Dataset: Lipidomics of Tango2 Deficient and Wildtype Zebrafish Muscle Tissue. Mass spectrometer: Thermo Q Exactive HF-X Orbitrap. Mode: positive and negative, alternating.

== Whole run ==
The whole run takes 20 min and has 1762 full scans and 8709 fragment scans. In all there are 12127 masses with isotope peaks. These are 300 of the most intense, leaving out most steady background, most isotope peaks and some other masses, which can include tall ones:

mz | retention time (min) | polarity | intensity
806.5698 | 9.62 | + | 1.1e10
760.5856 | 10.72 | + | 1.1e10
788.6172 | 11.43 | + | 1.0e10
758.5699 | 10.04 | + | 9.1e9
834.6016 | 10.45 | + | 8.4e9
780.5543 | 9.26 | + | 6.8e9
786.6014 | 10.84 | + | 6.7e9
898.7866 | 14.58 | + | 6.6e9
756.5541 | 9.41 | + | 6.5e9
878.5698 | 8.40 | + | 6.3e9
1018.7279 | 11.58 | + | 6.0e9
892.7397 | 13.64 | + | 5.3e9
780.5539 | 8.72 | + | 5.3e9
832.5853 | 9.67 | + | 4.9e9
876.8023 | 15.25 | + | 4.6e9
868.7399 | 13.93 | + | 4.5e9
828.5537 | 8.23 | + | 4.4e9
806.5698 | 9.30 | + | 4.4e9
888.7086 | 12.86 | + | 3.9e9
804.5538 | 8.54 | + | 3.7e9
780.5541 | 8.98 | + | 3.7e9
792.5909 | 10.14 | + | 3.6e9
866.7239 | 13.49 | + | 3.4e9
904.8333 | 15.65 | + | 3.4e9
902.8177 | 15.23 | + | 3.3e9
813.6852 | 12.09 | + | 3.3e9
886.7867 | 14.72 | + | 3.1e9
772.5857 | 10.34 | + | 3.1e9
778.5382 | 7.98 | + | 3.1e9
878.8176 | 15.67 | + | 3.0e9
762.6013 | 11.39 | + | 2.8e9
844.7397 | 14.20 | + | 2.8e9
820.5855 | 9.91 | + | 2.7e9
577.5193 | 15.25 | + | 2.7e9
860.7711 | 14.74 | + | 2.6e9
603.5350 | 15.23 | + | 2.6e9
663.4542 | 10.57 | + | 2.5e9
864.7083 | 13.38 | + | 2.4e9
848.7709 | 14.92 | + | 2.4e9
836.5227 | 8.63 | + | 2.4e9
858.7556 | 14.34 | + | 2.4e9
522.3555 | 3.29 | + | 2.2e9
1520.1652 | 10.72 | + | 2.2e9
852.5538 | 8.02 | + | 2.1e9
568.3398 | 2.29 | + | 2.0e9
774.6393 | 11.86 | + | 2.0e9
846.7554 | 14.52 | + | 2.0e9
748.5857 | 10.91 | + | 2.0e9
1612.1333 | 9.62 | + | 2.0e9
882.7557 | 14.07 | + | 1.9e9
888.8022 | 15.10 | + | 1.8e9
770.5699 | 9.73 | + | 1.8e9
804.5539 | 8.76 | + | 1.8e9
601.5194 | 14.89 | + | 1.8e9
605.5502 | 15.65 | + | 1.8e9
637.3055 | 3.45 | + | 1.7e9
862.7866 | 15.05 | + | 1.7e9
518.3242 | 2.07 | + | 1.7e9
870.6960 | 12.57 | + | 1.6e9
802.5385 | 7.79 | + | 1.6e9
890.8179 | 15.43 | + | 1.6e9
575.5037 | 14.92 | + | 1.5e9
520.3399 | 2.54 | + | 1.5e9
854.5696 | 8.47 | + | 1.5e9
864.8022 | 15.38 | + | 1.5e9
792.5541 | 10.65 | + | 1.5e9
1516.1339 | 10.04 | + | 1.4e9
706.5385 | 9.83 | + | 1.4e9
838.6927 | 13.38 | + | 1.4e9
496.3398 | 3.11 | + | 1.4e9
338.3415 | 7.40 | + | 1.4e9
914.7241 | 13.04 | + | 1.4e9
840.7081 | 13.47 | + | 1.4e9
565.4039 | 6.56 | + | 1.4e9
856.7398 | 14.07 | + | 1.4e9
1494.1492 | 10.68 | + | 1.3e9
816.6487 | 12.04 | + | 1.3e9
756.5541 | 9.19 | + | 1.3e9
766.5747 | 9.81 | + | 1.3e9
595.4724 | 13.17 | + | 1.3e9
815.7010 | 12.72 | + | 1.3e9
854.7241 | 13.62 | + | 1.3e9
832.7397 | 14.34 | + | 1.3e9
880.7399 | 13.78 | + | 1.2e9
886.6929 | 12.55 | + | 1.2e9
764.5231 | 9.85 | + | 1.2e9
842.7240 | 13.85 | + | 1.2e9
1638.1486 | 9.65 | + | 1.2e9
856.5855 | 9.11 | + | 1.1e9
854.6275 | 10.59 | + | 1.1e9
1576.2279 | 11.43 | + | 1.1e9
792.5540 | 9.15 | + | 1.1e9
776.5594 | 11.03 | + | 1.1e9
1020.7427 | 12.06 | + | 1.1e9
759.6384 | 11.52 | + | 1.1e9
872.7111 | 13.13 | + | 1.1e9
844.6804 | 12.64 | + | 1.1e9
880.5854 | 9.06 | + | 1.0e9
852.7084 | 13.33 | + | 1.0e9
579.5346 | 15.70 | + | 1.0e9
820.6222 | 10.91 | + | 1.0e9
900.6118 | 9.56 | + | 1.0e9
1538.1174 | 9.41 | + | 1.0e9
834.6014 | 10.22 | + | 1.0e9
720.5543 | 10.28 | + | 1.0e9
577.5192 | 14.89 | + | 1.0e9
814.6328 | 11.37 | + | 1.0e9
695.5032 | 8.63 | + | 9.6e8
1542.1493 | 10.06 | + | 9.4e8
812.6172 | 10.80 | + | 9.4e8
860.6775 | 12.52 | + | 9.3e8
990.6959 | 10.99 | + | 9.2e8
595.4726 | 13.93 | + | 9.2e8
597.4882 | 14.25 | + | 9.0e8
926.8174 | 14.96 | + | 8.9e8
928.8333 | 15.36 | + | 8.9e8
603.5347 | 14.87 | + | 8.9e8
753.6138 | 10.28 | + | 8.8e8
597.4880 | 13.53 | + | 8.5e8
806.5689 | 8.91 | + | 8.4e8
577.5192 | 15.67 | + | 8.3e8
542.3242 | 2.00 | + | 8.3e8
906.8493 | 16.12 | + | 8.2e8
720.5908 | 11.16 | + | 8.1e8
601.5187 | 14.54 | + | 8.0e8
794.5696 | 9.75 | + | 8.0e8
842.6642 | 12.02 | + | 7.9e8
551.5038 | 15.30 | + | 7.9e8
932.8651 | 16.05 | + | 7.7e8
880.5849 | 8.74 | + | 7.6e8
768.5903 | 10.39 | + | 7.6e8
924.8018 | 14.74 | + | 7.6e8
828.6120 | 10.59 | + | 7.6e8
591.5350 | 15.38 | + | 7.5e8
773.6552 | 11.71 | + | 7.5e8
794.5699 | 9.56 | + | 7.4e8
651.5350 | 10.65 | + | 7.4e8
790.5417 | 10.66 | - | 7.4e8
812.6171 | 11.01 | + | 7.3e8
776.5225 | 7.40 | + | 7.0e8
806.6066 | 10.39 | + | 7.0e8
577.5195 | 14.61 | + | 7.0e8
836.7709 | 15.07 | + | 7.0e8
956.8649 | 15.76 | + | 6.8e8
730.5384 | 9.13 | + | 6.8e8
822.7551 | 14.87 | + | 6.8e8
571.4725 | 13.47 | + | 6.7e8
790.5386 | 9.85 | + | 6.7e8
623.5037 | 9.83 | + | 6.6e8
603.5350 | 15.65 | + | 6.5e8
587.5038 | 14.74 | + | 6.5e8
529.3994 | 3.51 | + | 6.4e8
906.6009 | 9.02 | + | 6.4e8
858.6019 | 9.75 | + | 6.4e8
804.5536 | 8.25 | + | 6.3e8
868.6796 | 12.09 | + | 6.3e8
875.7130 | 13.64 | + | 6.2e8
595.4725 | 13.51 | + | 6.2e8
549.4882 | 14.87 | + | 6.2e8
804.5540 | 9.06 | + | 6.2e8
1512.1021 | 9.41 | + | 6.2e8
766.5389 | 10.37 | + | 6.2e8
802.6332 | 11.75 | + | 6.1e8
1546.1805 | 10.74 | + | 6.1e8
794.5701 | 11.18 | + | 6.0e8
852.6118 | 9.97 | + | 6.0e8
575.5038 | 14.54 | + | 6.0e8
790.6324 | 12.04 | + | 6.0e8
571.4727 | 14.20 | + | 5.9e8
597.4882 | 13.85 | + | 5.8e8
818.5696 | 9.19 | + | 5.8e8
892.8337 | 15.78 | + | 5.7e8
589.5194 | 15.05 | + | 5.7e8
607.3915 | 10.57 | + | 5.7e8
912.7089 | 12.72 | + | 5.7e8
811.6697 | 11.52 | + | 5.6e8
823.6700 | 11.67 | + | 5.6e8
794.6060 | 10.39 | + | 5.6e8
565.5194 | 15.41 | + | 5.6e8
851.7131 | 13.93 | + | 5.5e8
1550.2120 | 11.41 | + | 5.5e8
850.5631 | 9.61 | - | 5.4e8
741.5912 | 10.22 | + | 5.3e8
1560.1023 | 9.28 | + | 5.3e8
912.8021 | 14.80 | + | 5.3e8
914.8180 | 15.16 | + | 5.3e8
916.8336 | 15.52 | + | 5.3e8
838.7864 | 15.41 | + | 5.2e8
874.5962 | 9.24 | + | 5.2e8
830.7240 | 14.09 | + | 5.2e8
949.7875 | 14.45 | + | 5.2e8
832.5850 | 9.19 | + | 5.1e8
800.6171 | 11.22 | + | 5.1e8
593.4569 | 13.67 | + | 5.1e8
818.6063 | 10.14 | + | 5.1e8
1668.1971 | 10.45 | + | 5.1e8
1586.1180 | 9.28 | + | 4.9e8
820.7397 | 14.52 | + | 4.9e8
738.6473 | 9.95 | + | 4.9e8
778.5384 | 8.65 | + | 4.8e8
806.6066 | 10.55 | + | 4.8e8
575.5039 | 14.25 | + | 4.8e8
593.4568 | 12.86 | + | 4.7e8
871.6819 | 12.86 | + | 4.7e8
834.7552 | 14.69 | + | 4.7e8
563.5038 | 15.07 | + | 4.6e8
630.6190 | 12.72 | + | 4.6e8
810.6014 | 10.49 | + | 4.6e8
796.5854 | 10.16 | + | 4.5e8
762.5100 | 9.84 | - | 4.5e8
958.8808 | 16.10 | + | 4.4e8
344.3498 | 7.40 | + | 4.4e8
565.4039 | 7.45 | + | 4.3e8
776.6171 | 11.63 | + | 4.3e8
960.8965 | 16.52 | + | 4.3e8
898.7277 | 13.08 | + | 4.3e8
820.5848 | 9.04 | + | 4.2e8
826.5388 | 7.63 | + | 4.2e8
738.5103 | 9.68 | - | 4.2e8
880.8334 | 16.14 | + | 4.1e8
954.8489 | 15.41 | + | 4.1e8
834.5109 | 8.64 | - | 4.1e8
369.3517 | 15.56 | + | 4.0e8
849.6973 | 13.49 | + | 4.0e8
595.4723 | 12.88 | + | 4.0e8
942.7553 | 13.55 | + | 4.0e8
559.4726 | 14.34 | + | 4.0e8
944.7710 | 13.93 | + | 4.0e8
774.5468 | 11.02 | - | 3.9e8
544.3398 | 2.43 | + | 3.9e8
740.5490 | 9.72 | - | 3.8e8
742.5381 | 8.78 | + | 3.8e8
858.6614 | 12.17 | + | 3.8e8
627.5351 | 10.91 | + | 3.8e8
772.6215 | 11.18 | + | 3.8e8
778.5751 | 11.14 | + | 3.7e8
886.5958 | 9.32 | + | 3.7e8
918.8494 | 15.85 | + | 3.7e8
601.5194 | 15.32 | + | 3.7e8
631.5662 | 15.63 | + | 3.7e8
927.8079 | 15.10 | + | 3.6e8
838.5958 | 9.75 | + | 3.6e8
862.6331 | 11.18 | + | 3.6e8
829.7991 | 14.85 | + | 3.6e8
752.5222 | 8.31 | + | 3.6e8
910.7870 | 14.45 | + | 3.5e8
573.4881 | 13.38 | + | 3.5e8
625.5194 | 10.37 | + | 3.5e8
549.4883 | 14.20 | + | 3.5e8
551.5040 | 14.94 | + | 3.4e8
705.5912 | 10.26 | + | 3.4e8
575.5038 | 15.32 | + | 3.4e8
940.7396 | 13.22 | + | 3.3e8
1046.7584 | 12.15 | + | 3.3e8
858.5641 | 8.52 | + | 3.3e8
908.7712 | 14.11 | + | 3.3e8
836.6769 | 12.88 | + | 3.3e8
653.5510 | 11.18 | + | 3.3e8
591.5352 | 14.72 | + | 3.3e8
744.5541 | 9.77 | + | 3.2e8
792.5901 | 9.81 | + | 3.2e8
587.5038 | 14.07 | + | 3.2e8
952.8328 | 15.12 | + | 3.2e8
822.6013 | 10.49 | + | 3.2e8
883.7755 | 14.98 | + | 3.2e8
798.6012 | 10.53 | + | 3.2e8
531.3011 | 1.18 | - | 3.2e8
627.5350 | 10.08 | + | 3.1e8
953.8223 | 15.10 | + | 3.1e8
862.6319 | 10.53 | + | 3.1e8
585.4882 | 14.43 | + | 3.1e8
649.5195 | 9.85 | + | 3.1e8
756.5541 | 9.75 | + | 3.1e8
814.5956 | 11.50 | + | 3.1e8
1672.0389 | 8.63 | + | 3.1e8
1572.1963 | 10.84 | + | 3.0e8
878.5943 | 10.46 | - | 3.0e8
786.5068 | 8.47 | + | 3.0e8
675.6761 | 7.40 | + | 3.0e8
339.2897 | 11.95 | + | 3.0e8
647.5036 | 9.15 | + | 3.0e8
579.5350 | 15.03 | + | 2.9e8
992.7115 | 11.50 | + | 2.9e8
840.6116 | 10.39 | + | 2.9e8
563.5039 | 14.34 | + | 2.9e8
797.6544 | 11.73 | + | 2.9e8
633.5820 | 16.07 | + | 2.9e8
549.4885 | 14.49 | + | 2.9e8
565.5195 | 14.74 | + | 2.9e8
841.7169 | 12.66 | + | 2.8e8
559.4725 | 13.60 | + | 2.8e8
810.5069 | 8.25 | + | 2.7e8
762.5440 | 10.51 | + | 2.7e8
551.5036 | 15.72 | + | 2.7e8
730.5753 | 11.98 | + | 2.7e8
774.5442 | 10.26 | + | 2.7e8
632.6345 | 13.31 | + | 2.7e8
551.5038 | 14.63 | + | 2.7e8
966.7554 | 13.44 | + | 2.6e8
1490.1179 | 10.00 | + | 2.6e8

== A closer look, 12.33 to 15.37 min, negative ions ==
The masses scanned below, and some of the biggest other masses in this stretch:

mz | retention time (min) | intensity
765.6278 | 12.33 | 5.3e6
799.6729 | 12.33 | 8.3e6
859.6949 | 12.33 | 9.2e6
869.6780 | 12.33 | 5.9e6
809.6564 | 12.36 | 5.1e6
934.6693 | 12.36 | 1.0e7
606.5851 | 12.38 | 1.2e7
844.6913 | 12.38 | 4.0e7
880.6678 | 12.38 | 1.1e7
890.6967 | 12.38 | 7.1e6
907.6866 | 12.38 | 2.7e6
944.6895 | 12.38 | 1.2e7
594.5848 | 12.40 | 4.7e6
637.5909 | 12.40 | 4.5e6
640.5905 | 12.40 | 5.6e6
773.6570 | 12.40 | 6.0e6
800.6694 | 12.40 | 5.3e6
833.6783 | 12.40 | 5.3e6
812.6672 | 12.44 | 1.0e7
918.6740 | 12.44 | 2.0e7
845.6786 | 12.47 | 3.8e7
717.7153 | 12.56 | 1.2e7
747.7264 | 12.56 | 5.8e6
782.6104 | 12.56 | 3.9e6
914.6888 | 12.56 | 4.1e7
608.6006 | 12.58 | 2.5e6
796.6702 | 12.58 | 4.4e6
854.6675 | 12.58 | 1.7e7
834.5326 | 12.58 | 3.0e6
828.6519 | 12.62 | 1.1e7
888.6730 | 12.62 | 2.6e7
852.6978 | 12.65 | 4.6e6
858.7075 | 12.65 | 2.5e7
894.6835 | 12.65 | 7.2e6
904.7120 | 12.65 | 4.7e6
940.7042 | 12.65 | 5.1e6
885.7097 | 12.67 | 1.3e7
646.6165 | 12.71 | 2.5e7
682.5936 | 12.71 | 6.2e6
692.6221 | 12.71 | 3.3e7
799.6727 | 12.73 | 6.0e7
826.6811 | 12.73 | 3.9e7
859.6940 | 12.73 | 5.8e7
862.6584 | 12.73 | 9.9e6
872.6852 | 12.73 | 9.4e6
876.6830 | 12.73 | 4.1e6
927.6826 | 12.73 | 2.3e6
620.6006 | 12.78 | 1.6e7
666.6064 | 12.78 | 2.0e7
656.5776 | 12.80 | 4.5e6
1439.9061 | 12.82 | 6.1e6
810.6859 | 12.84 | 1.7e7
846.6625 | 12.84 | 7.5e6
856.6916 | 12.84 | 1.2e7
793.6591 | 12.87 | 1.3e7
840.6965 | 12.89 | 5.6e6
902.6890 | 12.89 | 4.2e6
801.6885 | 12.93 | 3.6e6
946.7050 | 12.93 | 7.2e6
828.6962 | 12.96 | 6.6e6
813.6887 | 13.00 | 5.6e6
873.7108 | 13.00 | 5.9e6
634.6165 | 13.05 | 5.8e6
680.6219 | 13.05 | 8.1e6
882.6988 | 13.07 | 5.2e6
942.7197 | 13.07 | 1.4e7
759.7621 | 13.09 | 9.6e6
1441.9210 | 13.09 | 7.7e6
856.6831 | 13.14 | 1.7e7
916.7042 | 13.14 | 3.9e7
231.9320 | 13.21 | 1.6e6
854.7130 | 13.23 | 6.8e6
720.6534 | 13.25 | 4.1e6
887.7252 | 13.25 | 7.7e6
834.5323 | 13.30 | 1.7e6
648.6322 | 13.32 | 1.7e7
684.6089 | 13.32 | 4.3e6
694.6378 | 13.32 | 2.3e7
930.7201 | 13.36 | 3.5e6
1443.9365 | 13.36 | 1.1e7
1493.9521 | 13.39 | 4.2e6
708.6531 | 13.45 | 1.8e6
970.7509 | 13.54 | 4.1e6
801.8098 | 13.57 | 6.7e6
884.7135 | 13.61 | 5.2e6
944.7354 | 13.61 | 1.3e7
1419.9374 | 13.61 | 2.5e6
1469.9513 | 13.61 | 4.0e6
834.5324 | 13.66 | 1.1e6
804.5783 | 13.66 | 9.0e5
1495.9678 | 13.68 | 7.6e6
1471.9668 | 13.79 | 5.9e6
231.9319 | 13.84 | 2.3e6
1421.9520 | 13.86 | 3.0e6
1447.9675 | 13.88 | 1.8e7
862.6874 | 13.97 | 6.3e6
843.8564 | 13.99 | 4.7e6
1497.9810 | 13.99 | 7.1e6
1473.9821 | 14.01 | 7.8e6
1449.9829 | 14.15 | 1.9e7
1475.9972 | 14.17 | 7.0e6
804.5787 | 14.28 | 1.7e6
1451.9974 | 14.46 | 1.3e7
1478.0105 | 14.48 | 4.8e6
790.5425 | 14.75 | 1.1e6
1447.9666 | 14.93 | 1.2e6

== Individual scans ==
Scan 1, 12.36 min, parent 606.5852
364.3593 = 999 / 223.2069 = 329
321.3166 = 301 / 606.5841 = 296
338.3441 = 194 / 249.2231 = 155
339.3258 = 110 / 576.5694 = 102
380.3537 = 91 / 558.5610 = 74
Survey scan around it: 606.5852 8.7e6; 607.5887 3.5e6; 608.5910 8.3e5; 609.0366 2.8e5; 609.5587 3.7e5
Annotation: Composition C39H76NO3-; not identified further.
Fragment ions:
- 223.2069 C15H27O-
- 249.2231 C17H29O-
- 321.3166 C22H41O-
- 338.3441 C22H44NO-
- 364.3593 C24H46NO-
- 380.3537 C24H46NO2-
- 606.5841 precursor

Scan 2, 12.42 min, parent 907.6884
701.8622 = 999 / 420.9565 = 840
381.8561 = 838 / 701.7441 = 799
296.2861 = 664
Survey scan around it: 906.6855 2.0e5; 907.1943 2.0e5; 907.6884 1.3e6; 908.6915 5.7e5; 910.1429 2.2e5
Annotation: Composition C50H97N2NaO8P-; not identified further. This ion alone may not settle the call. Much of the strong signal is not assigned to this ion.

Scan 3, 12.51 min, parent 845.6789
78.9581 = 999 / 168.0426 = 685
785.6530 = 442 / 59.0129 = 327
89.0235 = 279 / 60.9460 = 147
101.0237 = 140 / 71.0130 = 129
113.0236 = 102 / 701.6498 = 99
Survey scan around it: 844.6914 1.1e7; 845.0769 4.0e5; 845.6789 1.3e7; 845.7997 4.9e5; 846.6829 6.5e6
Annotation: Lipid: SM 41:1;O2 (C46H93N2O6P, [M+HCOO]-).
Fragment ions:
- 168.0426 C8H8O4-•

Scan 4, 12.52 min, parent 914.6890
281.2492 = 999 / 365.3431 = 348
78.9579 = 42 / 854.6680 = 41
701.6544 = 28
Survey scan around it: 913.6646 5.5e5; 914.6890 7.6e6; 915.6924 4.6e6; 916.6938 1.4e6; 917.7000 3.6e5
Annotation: [M+HCOO]- of PC 18:1_24:1, C50H96NO8P (rule-based lipid annotation). Chain lengths come from the fragments; sn-positions and double-bond positions are open.
Fragment ions:
- 281.2492 C18H33O2-
- 365.3431 C24H45O2-
- 854.6680 C49H93NO8P- loss of C2H4O2

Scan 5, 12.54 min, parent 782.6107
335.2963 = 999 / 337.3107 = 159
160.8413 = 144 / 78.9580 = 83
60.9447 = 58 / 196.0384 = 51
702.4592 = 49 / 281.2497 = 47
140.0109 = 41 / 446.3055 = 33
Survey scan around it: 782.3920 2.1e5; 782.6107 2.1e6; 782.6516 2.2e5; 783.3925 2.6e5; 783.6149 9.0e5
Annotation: Likely formula C45H86NO7P ([M-H]-, ion C45H85NO7P-). Class: Glycerophospholipids.
Fragment ions:
- 196.0384 C5H11NO5P-
- 281.2497 C18H33O2-
- 335.2963 C22H39O2-

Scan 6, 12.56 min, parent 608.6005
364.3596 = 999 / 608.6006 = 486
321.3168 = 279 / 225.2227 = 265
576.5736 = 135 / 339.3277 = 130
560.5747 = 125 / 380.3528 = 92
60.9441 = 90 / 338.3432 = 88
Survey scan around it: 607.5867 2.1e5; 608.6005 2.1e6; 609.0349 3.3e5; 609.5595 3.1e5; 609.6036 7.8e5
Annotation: [M-H]- of Cer 39:0;O2, C39H79NO3.
Fragment ions:
- 225.2227 C15H29O-
- 321.3168 C22H41O-
- 338.3432 C22H44NO-
- 339.3277 C22H43O2-
- 364.3596 C24H46NO-
- 576.5736 C38H74NO2- loss of CH4O
- 608.6006 precursor

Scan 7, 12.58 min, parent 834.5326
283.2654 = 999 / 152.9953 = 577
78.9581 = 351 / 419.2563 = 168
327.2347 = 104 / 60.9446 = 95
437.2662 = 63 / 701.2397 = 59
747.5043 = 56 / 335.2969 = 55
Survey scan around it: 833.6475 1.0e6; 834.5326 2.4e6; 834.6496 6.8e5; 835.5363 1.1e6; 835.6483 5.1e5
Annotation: phosphatidylserine; PS 18:0_22:6; C46H78NO10P; [M-H]-.
Fragment ions:
- 283.2654 C18H35O2-
- 327.2347 C22H31O2-
- 335.2969 C22H39O2-

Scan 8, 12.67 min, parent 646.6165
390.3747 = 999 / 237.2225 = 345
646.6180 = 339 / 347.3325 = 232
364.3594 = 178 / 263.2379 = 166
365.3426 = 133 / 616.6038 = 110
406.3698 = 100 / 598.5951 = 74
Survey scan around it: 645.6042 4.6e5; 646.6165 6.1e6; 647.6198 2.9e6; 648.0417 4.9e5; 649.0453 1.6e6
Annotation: Composition C42H80NO3-; not identified further. Class: Sphingolipids.
Fragment ions:
- 237.2225 C16H29O-
- 347.3325 C24H43O-
- 364.3594 C24H46NO-
- 365.3426 C24H45O2-
- 390.3747 C26H48NO-
- 406.3698 C26H48NO2-
- 598.5951 C41H76NO- loss of CH4O2
- 616.6038 C41H78NO2- loss of CH2O
- 646.6180 precursor

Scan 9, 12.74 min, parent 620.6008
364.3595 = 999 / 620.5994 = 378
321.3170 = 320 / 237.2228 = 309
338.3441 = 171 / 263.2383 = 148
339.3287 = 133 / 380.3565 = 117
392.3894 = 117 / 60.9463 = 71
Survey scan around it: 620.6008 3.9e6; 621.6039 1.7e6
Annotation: Tentative: Cer 40:1;O2 (C40H79NO3, [M-H]-). Sum composition; the individual chains are not resolved. Compound class: ceramide.
Fragment ions:
- 237.2228 C16H29O-
- 263.2383 C18H31O-
- 321.3170 C22H41O-
- 338.3441 C22H44NO-
- 339.3287 C22H43O2-
- 364.3595 C24H46NO-
- 620.5994 precursor

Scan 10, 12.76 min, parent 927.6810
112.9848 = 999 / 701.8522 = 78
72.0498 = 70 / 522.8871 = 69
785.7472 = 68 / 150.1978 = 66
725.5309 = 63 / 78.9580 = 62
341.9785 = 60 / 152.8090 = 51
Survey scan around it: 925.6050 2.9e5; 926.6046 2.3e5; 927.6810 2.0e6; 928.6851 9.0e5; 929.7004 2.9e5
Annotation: Best ion formula, uncertain: C49H97N2NaO10P-. This ion alone may not settle the call.

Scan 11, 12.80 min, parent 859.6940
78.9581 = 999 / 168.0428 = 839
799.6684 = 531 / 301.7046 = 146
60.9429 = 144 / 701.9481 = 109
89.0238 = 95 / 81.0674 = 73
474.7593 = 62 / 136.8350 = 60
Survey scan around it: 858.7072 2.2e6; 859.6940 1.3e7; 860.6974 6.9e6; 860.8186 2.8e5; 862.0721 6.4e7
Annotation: SM 42:1;O2, C47H95N2O6P, [M+HCOO]-; sphingomyelin by its class-specific fragments.
Fragment ions:
- 168.0428 C4H11NO4P-

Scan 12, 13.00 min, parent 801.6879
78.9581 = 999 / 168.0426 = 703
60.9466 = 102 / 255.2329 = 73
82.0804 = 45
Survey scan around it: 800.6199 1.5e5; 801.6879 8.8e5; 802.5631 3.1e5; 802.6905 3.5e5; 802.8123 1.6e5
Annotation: Best ion formula, uncertain: C46H94N2O6P-. This ion alone may not settle the call.

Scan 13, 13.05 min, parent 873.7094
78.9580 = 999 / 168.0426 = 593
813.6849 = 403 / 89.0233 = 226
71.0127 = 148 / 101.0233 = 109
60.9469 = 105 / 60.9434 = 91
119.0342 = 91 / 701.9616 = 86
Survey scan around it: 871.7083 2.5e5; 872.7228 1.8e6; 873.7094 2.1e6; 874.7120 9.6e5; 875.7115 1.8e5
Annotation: [M+HCOO]- of SM 43:1;O2, C48H97N2O6P (rule-based lipid annotation).
Fragment ions:
- 168.0426 C8H8O4-•

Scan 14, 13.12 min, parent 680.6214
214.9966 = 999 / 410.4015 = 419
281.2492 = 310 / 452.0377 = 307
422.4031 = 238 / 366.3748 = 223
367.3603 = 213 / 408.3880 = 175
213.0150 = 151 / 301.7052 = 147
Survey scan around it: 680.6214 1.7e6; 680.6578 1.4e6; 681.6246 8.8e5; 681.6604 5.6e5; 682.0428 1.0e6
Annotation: Best ion formula, uncertain: C42H82NO5-. This scan alone may not settle the call. The spectrum may be mixed.

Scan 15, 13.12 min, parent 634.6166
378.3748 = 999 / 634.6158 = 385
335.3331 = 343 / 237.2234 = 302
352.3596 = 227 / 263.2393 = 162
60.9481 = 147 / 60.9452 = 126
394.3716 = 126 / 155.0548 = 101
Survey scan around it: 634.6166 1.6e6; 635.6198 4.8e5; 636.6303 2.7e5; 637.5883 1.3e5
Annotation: Likely formula C41H81NO3 ([M-H]-, ion C41H80NO3-). Class: Sphingolipids.
Fragment ions:
- 237.2234 C16H29O-
- 263.2393 C18H31O-
- 335.3331 C23H43O-
- 352.3596 C23H46NO-
- 378.3748 C25H48NO-
- 394.3716 C25H48NO2-
- 634.6158 precursor

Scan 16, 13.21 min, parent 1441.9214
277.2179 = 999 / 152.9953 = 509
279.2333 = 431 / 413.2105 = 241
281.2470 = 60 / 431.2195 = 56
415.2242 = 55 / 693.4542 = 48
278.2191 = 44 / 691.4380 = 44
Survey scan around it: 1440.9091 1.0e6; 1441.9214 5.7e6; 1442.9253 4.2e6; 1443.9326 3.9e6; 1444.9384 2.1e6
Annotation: Tentatively the lipid CL 70:8 (C79H138O17P2, [M+Na-2H]-). This ion alone may not settle the call.
Fragment ions:
- 277.2179 C18H29O2-
- 279.2333 C18H31O2-
- 281.2470 C16H34NaO2-
- 415.2242 C19H37NaO6P-
- 431.2195 C19H37NaO7P-

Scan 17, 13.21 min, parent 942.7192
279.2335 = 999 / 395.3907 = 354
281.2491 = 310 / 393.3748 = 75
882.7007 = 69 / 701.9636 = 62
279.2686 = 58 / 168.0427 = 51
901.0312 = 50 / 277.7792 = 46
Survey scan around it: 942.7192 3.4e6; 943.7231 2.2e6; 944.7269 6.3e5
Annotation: Lipid: PC 18:2_26:0 (C52H100NO8P, [M+HCOO]-).
Fragment ions:
- 279.2335 C18H31O2-
- 281.2491 C18H33O2-
- 393.3748 C26H49O2-
- 395.3907 C26H51O2-
- 882.7007 C51H97NO8P- loss of C2H4O2

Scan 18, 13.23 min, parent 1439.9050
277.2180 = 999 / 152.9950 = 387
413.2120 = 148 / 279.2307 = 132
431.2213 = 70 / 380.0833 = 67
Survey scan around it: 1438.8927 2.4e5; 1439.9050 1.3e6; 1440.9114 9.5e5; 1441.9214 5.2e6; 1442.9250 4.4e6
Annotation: Likely formula C81H134O17P2 ([M-H]-, ion C81H133O17P2-).
Fragment ions:
- 277.2180 C18H29O2-
- 413.2120 C21H34O6P-
- 431.2213 C21H36O7P-

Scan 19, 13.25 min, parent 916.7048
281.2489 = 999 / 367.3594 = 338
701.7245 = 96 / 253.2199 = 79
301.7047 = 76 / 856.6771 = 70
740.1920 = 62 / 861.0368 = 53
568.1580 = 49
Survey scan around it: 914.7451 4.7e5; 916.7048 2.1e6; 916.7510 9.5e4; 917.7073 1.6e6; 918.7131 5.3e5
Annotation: Best ion formula, uncertain: C51H99NO10P-. This scan alone may not settle the call.
Fragment ions:
- 281.2489 C18H33O2-
- 367.3594 C24H47O2-

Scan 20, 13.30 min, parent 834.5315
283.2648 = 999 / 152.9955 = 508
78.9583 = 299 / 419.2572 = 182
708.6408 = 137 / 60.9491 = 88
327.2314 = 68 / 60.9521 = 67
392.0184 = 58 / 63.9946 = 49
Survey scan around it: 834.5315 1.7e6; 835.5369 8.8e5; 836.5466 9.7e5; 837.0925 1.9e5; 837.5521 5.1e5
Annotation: Probably PS 40:6, C46H78NO10P, as [M-H]-. This scan alone may not settle the call.
Fragment ions:
- 152.9955 C3H6O5P-
- 283.2648 C18H35O2-
- 327.2314 C15H36O5P-
- 419.2572 C21H40O6P-

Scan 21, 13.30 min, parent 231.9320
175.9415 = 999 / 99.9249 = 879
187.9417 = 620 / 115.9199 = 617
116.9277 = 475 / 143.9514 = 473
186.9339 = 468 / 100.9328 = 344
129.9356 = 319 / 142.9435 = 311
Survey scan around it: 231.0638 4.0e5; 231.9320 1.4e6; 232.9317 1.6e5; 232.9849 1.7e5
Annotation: Likely inorganic or metal-containing ion.

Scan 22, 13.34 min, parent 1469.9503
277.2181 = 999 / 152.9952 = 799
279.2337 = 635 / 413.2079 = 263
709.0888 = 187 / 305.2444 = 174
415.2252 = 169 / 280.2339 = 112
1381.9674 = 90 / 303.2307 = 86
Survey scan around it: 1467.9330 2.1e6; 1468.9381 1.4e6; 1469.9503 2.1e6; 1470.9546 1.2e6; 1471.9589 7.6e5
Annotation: Best ion formula, uncertain: C83H139O17P2-.
Fragment ions:
- 277.2181 C18H29O2-
- 279.2337 C18H31O2-

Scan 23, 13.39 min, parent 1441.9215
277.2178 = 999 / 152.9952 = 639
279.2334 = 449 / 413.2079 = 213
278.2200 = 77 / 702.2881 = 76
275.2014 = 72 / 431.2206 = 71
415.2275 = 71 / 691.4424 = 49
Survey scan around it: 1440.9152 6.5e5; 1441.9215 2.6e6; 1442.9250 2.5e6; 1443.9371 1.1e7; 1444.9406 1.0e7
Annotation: Tentatively the lipid CL 72:11 (C81H136O17P2, [M-H]-). This scan alone may not settle the call.
Fragment ions:
- 277.2178 C18H29O2-
- 279.2334 C18H31O2-
- 415.2275 C21H36O6P-
- 431.2206 C21H36O7P-

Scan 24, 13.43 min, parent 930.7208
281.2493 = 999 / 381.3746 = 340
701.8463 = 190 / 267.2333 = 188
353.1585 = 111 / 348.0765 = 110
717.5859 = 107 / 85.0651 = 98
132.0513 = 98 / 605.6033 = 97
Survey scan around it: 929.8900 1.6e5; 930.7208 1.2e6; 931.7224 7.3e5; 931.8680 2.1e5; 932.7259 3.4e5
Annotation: Best ion formula, uncertain: C52H101NO10P-. This scan alone may not settle the call.
Fragment ions:
- 267.2333 C17H31O2-
- 281.2493 C18H33O2-
- 381.3746 C25H49O2-
- 717.5859 C41H82O7P-

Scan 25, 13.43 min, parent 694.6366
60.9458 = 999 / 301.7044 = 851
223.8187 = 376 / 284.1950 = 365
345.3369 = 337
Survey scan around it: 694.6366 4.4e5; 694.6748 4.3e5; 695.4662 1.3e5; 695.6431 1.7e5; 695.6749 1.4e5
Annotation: Best ion formula, uncertain: C43H84NO5-. This scan alone may not settle the call. Much of the strong signal is not assigned to this ion.

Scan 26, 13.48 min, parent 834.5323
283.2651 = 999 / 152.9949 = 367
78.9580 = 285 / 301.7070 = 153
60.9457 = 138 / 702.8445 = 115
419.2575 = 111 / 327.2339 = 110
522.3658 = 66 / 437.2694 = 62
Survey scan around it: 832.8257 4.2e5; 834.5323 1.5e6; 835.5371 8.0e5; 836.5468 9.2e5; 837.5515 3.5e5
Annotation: Likely formula C46H78NO10P ([M-H]-, ion C46H77NO10P-). Class: Glycerophospholipids. This scan alone may not settle the call.
Fragment ions:
- 283.2651 C18H35O2-
- 327.2339 C22H31O2-
- 419.2575 C21H40O6P-
- 437.2694 C21H42O7P-

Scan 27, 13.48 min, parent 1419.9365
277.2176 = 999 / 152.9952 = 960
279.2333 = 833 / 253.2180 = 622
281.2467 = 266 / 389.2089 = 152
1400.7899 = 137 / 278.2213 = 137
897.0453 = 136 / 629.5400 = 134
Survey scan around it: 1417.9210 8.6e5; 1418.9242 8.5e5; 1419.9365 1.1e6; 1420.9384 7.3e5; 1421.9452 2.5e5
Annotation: Tentatively the lipid CL 70:8 (C79H138O17P2, [M-H]-). This spectrum alone may not be enough to confirm it.
Fragment ions:
- 253.2180 C16H29O2-
- 277.2176 C18H29O2-
- 279.2333 C18H31O2-

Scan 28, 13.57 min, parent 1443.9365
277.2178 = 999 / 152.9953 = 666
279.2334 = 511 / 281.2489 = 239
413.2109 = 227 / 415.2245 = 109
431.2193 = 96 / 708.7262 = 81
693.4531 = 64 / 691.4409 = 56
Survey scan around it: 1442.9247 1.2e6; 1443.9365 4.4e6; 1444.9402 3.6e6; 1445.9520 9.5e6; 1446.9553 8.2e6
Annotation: Likely formula C81H138O17P2 ([M-H]-, ion C81H137O17P2-). Class: Glycerophospholipids.
Fragment ions:
- 277.2178 C18H29O2-
- 279.2334 C18H31O2-
- 281.2489 C18H33O2-
- 413.2109 C21H34O6P-

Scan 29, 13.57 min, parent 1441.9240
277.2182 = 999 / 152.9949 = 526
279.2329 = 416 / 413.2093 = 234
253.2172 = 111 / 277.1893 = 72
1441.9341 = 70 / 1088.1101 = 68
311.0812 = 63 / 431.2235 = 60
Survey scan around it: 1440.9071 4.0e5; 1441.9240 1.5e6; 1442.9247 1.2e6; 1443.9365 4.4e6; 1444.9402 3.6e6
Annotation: Tentatively the lipid CL 72:11 (C81H136O17P2, [M-H]-). This scan alone may not settle the call.
Fragment ions:
- 277.2182 C18H29O2-
- 279.2329 C18H31O2-
- 1441.9341 precursor

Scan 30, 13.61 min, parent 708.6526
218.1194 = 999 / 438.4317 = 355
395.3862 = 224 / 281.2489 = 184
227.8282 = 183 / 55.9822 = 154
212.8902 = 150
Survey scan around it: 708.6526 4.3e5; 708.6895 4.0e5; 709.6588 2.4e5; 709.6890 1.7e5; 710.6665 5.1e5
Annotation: Best ion formula, uncertain: C44H86NO5-.
Fragment ions:
- 218.1194 C13H16NO2-
- 281.2489 C18H33O2-
- 438.4317 C28H56NO2-

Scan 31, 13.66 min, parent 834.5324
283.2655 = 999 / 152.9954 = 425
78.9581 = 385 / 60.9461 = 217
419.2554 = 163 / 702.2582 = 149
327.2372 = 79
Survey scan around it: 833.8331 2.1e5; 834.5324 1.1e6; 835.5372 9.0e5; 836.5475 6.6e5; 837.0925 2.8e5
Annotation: Best ion formula, uncertain: C46H77NO10P-. This scan alone may not settle the call.

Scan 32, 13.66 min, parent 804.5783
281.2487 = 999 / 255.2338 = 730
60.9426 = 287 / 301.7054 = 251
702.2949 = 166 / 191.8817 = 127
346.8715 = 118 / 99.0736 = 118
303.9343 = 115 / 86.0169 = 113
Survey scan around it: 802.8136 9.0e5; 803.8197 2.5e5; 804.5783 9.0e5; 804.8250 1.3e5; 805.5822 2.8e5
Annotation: Probably PC 34:1, C42H82NO8P, as [M+HCOO]-. This scan alone may not settle the call.
Fragment ions:
- 255.2338 C16H31O2-
- 281.2487 C18H33O2-

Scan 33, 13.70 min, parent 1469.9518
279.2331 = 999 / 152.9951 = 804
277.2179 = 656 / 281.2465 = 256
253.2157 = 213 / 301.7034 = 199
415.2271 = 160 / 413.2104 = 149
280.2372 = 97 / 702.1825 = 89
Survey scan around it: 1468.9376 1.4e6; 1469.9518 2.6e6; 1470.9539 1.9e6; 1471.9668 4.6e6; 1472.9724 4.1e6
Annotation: Best ion formula, uncertain: C83H139O17P2-. Class: Glycerophospholipids.
Fragment ions:
- 277.2179 C18H29O2-
- 279.2331 C18H31O2-
- 413.2104 C21H34O6P-
- 415.2271 C21H36O6P-

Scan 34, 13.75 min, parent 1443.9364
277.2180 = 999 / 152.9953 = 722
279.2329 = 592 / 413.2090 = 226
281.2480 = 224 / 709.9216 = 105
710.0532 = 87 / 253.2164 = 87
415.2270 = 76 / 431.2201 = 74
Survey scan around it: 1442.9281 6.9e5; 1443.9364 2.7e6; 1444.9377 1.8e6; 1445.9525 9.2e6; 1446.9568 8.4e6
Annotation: Likely formula C81H138O17P2 ([M-H]-, ion C81H137O17P2-). Class: Glycerophospholipids.
Fragment ions:
- 277.2180 C18H29O2-
- 279.2329 C18H31O2-
- 415.2270 C21H36O6P-

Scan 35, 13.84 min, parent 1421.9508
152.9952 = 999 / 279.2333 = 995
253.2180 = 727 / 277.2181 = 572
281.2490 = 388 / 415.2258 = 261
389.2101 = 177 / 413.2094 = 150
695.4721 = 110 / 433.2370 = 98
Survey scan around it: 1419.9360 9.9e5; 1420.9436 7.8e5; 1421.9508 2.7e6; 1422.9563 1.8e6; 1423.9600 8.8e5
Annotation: Best ion formula, uncertain: C79H139O17P2-. This spectrum alone may not be enough to confirm it.
Fragment ions:
- 253.2180 C16H29O2-
- 277.2181 C18H29O2-
- 279.2333 C18H31O2-
- 281.2490 C18H33O2-
- 389.2101 C19H34O6P-
- 415.2258 C21H36O6P-
- 433.2370 C21H38O7P-

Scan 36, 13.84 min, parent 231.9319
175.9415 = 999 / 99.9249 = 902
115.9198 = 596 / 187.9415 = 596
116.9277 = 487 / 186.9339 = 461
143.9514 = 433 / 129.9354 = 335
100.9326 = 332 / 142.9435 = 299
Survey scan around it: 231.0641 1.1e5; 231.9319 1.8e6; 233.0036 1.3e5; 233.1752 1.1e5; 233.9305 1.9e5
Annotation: Likely inorganic or metal-containing ion.

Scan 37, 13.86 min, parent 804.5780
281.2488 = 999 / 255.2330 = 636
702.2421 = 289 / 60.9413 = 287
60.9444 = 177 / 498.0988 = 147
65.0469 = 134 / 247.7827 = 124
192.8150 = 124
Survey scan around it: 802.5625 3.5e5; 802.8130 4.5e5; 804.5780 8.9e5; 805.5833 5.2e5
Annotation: Likely formula C42H82NO8P ([M+HCOO]-, ion C43H83NO10P-).
Fragment ions:
- 255.2330 C16H31O2-
- 281.2488 C18H33O2-

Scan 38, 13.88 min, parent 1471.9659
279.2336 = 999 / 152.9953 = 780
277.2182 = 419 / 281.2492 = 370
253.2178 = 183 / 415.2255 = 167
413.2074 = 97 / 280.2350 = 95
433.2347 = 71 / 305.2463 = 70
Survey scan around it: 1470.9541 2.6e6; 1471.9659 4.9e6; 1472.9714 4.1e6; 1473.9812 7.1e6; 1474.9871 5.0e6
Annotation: Best ion formula, uncertain: C83H141O17P2-. Class: Glycerophospholipids.
Fragment ions:
- 253.2178 C16H29O2-
- 277.2182 C18H29O2-
- 279.2336 C18H31O2-
- 281.2492 C18H33O2-
- 415.2255 C21H36O6P-

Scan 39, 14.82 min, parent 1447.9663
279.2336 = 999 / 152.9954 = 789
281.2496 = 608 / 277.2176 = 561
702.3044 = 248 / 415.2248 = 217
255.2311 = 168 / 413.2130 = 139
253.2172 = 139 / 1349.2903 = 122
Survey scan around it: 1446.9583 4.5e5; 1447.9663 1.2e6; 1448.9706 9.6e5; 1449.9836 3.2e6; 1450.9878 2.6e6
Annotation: Likely formula C81H142O17P2 ([M-H]-, ion C81H141O17P2-). Class: Glycerophospholipids.
Fragment ions:
- 253.2172 C16H29O2-
- 277.2176 C18H29O2-
- 279.2336 C18H31O2-
- 281.2496 C18H33O2-

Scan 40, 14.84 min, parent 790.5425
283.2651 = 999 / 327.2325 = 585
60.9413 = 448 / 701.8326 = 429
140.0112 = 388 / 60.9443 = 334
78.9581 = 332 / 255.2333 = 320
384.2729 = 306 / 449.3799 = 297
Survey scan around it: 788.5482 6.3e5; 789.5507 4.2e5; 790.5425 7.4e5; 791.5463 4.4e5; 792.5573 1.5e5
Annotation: [M-H]- of PE 18:0_22:6, C45H78NO8P (rule-based lipid annotation).
Fragment ions:
- 140.0112 C6H4O4-•
- 255.2333 C16H31O2-
- 283.2651 C18H35O2-
- 327.2325 C15H36O5P-
- 384.2729 C28H34N-

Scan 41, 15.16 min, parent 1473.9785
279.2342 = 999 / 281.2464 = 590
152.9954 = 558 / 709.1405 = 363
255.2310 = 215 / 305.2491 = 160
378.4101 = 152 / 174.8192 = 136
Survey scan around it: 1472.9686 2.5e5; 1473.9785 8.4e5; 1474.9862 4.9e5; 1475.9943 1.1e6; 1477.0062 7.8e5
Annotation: Best ion formula, uncertain: C83H143O17P2-. This scan alone may not settle the call.

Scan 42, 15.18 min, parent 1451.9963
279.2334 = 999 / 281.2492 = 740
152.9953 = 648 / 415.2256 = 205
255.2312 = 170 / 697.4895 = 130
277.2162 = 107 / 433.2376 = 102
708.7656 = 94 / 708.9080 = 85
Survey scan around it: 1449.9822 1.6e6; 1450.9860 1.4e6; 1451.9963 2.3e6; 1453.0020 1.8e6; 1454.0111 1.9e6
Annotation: Best ion formula, uncertain: C81H143O17P2-. Class: Glycerophospholipids. The selected precursor is its M+2 isotope peak.

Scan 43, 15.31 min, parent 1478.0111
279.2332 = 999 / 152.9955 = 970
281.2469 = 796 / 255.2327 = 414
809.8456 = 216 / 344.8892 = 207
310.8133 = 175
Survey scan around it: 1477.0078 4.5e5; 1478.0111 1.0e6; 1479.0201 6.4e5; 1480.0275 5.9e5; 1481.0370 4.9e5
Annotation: Best ion formula, uncertain: C83H145O17P2-. The selected precursor is its M+2 isotope peak.

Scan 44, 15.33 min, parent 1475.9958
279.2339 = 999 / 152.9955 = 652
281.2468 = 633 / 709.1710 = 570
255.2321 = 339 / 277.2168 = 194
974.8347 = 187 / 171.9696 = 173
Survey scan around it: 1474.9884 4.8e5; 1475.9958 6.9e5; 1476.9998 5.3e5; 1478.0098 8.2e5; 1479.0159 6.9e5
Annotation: Best ion formula, uncertain: C83H145O17P2-. This scan alone may not settle the call.
Fragment ions:
- 152.9955 C3H6O5P-
- 279.2339 C18H31O2-

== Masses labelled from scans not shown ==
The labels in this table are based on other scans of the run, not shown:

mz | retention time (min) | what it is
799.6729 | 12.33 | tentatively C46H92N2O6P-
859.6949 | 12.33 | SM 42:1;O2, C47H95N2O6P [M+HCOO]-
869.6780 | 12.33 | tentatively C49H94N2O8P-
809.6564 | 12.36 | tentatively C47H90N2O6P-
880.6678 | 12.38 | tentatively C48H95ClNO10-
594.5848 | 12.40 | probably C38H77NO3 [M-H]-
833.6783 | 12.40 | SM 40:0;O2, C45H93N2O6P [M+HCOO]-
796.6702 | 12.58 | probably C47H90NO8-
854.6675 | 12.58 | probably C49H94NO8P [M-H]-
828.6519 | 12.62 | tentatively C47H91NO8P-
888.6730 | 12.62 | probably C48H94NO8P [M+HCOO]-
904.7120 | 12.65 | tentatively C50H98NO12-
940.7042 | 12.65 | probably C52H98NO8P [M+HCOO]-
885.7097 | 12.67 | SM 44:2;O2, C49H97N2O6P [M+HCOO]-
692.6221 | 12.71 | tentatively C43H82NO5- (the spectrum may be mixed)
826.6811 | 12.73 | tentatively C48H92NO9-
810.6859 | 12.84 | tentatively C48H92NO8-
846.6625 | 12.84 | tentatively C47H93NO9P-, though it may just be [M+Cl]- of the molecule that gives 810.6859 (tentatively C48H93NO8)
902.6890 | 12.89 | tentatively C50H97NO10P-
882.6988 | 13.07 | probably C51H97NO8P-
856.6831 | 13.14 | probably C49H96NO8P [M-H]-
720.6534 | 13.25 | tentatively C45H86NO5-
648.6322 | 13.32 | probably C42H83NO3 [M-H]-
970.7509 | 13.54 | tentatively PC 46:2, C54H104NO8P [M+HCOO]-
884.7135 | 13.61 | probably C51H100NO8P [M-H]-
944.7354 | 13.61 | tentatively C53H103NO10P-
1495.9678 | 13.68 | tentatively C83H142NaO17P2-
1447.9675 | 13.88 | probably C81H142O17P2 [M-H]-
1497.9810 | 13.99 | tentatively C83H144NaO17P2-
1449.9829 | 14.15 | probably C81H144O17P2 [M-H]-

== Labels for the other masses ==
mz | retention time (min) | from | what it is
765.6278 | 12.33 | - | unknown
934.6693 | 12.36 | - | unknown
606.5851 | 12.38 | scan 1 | C39H76NO3-
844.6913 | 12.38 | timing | probably [M-H]- of the molecule that gives 880.6678 (tentatively C48H95NO10)
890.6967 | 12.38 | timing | probably [M+HCOO]- of the molecule that gives 880.6678 (tentatively C48H95NO10)
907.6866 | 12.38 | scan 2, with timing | probably C50H97N2NaO8P- (the spectrum may be mixed), though it may just be [M+NO3]- of the molecule that gives 880.6678 (tentatively C48H95NO10)
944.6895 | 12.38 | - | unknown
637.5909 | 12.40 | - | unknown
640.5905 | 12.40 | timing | probably [M+HCOO]- of the molecule that gives 594.5848 (C38H77NO3)
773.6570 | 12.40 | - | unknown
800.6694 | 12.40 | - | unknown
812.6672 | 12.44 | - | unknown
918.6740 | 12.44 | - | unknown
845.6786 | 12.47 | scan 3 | SM 41:1;O2, C46H93N2O6P [M+HCOO]-
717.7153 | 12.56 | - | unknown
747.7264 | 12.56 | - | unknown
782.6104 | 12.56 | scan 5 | probably C45H86NO7P [M-H]-
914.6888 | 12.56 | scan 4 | PC 18:1_24:1, C50H96NO8P [M+HCOO]-
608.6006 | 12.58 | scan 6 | Cer 39:0;O2, C39H79NO3 [M-H]-
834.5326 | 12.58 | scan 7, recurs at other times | PS 18:0_22:6, C46H78NO10P [M-H]- (perhaps background, or a peak's tail)
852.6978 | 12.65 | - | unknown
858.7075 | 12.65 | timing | probably [M-H]- of the molecule that gives 904.7120 (tentatively C49H97NO10)
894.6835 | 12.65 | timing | probably [M+Cl]- of the molecule that gives 904.7120 (tentatively C49H97NO10)
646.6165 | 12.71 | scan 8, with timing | probably [M-H]- of the molecule that gives 692.6221 (tentatively C42H81NO3)
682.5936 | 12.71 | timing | probably [M+Cl]- of the molecule that gives 692.6221 (tentatively C42H81NO3)
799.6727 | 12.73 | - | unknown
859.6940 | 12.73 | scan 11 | SM 42:1;O2, C47H95N2O6P [M+HCOO]-
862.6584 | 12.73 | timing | probably [M+Cl]- of the molecule that gives 826.6811 (tentatively C48H93NO9)
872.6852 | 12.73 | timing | probably [M+HCOO]- of the molecule that gives 826.6811 (tentatively C48H93NO9)
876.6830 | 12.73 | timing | probably [M+NO3]- of the molecule that gives 859.6940 (SM 42:1;O2)
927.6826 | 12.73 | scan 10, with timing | probably [M+HCOO+HCOONa]- of the molecule that gives 859.6940 (SM 42:1;O2)
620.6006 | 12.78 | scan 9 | tentatively Cer 40:1;O2 or an isomer, C40H79NO3 [M-H]-
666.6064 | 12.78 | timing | probably [M+HCOO]- of the molecule that gives 620.6006 (tentatively Cer 40:1;O2 or an isomer)
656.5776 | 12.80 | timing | probably [M+Cl]- of the molecule that gives 620.6006 (tentatively Cer 40:1;O2 or an isomer)
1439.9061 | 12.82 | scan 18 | probably C81H134O17P2 [M-H]-
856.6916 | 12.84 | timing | probably [M+HCOO]- of the molecule that gives 810.6859 (tentatively C48H93NO8)
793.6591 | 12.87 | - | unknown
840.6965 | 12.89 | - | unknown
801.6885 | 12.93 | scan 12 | tentatively C46H94N2O6P-
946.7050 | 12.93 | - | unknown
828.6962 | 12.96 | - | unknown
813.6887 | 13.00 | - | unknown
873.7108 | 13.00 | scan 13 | SM 43:1;O2, C48H97N2O6P [M+HCOO]-
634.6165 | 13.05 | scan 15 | probably C41H81NO3 [M-H]-
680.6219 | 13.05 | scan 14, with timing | probably [M+HCOO]- of the molecule that gives 634.6165 (C41H81NO3)
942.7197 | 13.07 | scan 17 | PC 18:2_26:0, C52H100NO8P [M+HCOO]-
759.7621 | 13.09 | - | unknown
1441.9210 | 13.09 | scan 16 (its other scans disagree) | tentatively CL 70:8, C79H138O17P2 [M+Na-2H]-
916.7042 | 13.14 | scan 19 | tentatively C51H99NO10P-
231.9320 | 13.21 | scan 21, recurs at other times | probably an inorganic or metal-containing ion (perhaps background, or a peak's tail)
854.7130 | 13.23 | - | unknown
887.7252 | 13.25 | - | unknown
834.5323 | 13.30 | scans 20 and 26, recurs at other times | likely PS 40:6, C46H78NO10P [M-H]- (perhaps background, or a peak's tail)
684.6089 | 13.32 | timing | probably [M+Cl]- of the molecule that gives 648.6322 (C42H83NO3)
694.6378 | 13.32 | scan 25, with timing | probably [M+HCOO]- of the molecule that gives 648.6322 (C42H83NO3)
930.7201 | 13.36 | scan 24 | tentatively C52H101NO10P-
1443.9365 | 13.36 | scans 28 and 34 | probably C81H138O17P2 [M-H]-
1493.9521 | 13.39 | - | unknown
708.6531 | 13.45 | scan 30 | tentatively C44H86NO5-
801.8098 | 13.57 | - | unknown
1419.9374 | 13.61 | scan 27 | tentatively CL 70:8, C79H138O17P2 [M-H]-
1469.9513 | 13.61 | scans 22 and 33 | tentatively C83H139O17P2-
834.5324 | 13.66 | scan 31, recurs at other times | tentatively C46H77NO10P- (perhaps background, or a peak's tail)
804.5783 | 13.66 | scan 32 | likely PC 34:1, C42H82NO8P [M+HCOO]-
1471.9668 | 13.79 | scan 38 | tentatively C83H141O17P2-
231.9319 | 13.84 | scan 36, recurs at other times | probably an inorganic or metal-containing ion (perhaps background, or a peak's tail)
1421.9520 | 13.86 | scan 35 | tentatively C79H139O17P2-
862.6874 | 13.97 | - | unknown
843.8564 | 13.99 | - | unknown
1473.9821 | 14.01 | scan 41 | tentatively C83H143O17P2-
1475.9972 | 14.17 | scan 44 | tentatively C83H145O17P2-
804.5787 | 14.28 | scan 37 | probably C42H82NO8P [M+HCOO]-
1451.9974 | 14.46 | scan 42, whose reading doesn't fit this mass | unknown
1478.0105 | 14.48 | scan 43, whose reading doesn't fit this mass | unknown
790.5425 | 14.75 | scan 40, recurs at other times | PE 18:0_22:6, C45H78NO8P [M-H]- (perhaps background, or a peak's tail)
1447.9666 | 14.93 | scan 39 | probably C81H142O17P2 [M-H]-

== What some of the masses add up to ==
- At 12.38 min, 3 masses probably come from one molecule, C48H95NO10: 880.6678 [M+Cl]-, 844.6913 [M-H]- and 890.6967 [M+HCOO]-.
- At 12.40 min, 2 masses probably come from one molecule, C38H77NO3: 594.5848 [M-H]- and 640.5905 [M+HCOO]-.
- At 12.65 min, 3 masses probably come from one molecule, C49H97NO10: 904.7120 [M+HCOO]-, 858.7075 [M-H]- and 894.6835 [M+Cl]-.
- At 12.71 min, 3 masses probably come from one molecule, C42H81NO3: 692.6221 [M+HCOO]-, 646.6165 [M-H]- and 682.5936 [M+Cl]-.
- At 12.73 min, 3 masses probably come from one molecule, SM 42:1;O2 (C47H95N2O6P): 859.6940 [M+HCOO]-, 876.6830 [M+NO3]- and 927.6826 [M+HCOO+HCOONa]-.
- At 12.73 min, 3 masses probably come from one molecule, C48H93NO9: 826.6811 [M-H]-, 872.6852 [M+HCOO]- and 862.6584 [M+Cl]-.
- At 12.78 min, 3 masses probably come from one molecule, tentatively Cer 40:1;O2 or an isomer (C40H79NO3): 620.6006 [M-H]-, 666.6064 [M+HCOO]- and 656.5776 [M+Cl]-.
- At 12.84 min, 2 masses probably come from one molecule, C48H93NO8: 810.6859 [M-H]- and 856.6916 [M+HCOO]-.
- At 13.05 min, 2 masses probably come from one molecule, C41H81NO3: 634.6165 [M-H]- and 680.6219 [M+HCOO]-.
- At 13.32 min, 3 masses probably come from one molecule, C42H83NO3: 648.6322 [M-H]-, 694.6378 [M+HCOO]- and 684.6089 [M+Cl]-.